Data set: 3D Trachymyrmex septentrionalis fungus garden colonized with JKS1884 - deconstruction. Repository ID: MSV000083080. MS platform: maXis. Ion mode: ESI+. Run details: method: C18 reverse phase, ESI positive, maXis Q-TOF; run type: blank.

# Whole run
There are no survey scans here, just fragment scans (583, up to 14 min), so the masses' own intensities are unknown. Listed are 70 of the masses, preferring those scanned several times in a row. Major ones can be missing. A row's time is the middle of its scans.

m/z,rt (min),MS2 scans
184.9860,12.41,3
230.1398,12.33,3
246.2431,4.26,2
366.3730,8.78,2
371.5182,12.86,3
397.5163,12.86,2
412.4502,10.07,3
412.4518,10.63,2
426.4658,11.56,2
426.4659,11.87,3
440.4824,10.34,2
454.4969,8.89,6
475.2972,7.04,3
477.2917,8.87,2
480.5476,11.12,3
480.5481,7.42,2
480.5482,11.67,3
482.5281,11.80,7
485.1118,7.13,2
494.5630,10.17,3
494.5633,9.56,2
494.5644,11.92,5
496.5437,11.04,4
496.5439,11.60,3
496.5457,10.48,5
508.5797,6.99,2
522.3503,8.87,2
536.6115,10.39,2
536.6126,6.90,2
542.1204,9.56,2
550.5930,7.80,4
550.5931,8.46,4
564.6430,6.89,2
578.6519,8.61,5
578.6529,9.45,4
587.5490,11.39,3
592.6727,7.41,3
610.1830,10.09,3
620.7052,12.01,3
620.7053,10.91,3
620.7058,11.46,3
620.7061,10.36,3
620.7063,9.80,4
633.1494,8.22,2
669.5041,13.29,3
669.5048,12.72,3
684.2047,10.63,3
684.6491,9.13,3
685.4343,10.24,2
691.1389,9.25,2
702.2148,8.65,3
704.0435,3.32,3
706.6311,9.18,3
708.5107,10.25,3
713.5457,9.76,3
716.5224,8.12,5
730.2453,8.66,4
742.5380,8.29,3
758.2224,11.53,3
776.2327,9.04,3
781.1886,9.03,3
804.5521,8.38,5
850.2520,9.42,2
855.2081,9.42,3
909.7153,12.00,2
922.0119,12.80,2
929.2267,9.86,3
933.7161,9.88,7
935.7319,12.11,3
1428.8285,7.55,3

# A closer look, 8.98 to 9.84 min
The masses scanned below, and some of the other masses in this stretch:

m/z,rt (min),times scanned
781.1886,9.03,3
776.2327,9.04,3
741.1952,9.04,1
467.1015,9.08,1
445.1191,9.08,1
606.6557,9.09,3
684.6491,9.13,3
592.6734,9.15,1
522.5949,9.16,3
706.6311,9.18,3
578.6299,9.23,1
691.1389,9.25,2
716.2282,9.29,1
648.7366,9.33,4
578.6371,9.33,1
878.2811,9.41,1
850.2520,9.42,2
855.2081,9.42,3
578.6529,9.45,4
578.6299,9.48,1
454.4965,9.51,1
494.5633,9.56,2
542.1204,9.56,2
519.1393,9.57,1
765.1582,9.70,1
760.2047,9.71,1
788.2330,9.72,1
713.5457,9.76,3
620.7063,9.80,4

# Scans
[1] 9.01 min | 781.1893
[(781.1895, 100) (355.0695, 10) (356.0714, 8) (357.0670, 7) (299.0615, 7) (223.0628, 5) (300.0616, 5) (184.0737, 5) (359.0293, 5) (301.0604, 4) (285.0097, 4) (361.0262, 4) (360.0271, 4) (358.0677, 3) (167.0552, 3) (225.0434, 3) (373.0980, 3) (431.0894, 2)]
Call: Reads as siloxane background ion. Estimated probability 0.95.

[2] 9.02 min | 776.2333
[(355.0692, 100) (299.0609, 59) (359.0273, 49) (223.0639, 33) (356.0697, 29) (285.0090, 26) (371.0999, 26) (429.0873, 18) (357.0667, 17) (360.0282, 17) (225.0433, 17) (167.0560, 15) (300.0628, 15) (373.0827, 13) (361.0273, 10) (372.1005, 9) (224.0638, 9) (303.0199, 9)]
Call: Reads as siloxane background ion. Estimated probability 0.95.

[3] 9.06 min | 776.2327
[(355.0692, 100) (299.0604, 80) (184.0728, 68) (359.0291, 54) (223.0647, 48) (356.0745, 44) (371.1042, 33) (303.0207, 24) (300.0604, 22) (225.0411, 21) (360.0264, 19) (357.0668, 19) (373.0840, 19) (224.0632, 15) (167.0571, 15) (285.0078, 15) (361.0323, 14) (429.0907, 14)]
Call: Reads as siloxane background ion. Estimated probability 0.95.

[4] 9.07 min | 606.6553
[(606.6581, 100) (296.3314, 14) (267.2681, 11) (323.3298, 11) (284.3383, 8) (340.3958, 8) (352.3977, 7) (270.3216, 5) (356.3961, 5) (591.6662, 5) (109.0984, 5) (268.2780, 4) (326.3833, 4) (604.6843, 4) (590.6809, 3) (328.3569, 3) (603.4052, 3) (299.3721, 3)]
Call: Tentative formulas, best first: C41H84NO+, score 0.29.

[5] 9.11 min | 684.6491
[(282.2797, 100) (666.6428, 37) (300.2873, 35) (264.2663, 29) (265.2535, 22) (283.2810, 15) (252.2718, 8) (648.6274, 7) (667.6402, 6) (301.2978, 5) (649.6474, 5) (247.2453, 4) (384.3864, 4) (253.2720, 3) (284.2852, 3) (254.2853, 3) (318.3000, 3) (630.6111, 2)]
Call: Tentatively the lipid Cer 42:0;O4 (C42H85NO5, [M+H]+). Estimated probability 0.53.
Fragment ions: 265.2535 C18H33O+; 282.2797 C18H36NO+; 648.6274 C42H82NO3+; 666.6428 C42H84NO4+

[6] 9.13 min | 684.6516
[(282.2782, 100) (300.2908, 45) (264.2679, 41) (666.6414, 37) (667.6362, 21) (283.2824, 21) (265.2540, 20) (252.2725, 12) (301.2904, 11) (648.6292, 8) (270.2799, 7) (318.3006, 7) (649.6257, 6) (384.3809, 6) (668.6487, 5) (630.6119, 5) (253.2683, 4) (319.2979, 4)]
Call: Tentatively the lipid Cer 42:0;O4 (C42H85NO5, [M+H]+). Estimated probability 0.53.
Fragment ions: 264.2679 C18H34N+; 265.2540 C18H33O+; 270.2799 C17H36NO+; 282.2782 C18H36NO+; 300.2908 C18H38NO2+; 301.2904 C22H37+; 318.3006 C18H40NO3+; 648.6292 C42H82NO3+; 666.6414 C42H84NO4+

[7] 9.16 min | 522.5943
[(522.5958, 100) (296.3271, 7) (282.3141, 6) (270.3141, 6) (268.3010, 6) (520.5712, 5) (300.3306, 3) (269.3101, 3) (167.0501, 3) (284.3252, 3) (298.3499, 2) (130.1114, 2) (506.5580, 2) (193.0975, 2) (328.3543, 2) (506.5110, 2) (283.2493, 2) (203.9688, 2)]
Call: The ion is C36H76N+. This scan alone may not settle the call.

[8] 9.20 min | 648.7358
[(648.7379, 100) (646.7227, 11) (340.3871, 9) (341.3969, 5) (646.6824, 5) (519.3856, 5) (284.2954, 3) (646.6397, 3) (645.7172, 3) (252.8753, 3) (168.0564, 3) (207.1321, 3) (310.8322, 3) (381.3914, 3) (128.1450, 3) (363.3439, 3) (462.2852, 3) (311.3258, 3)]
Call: Ion formula probably C45H94N+.

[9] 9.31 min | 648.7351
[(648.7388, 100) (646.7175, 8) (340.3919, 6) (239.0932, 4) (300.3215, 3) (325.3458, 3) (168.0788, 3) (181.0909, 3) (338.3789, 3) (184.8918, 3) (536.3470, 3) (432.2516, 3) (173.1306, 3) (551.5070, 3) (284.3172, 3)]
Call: Ion formula probably C45H94N+. This scan alone may not settle the call.

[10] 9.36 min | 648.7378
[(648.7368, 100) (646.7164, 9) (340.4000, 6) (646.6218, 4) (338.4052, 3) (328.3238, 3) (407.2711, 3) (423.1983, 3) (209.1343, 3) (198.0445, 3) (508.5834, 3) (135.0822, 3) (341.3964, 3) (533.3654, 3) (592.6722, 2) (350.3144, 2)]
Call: Ion formula probably C45H94N+. This scan alone may not settle the call.

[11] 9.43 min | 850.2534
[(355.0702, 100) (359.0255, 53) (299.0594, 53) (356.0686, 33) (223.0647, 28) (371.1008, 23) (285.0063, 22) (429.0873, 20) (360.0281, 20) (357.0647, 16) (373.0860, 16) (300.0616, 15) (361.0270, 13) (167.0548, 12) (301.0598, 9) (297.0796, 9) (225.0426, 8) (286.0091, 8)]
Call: Reads as siloxane background ion. Estimated probability 0.95.

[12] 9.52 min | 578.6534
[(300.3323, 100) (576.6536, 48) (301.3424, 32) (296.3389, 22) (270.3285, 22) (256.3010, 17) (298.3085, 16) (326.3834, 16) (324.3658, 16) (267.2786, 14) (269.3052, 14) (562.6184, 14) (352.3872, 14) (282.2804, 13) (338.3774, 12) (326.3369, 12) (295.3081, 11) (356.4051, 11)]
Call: Not annotated.

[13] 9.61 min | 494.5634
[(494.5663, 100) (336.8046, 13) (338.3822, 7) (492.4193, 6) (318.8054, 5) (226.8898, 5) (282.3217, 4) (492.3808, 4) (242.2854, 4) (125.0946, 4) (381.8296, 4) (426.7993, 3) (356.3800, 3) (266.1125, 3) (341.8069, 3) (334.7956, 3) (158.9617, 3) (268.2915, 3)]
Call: Ion formula probably C34H72N+. This scan alone may not settle the call.

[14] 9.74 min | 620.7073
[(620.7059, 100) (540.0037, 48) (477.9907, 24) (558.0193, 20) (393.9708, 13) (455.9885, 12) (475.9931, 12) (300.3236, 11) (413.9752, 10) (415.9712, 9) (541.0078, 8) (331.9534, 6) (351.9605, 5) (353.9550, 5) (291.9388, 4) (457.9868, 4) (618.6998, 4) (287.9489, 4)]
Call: Reads as inorganic or metal-containing ion. Estimated probability 0.80.

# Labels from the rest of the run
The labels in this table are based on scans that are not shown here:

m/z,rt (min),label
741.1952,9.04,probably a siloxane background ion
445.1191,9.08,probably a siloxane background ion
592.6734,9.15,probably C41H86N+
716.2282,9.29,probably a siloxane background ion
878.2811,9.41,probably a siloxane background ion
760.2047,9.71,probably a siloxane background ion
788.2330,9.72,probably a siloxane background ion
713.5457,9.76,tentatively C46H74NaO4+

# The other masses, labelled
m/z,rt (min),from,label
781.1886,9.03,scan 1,probably a siloxane background ion
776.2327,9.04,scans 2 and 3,probably a siloxane background ion
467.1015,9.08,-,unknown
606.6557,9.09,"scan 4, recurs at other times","unknown (perhaps background, or a peak's tail)"
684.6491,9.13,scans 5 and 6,"tentatively Cer 42:0;O4, C42H85NO5 [M+H]+"
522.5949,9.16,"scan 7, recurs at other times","probably C36H76N+ (perhaps background, or a peak's tail)"
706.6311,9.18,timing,probably [M+Na]+ of the molecule that gives 684.6491 (tentatively Cer 42:0;O4)
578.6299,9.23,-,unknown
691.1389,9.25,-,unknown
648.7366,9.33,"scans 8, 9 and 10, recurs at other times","tentatively C45H94N+ (perhaps background, or a peak's tail)"
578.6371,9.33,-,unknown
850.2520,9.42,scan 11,probably a siloxane background ion
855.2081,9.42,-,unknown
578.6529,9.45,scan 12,unknown
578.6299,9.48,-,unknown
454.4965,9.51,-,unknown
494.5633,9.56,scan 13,tentatively C34H72N+
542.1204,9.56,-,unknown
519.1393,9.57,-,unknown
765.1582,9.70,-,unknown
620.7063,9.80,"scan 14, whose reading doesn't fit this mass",unknown

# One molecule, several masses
- At 9.13 min, 2 masses probably come from one molecule, tentatively Cer 42:0;O4 (C42H85NO5): 684.6491 [M+H]+ and 706.6311 [M+Na]+.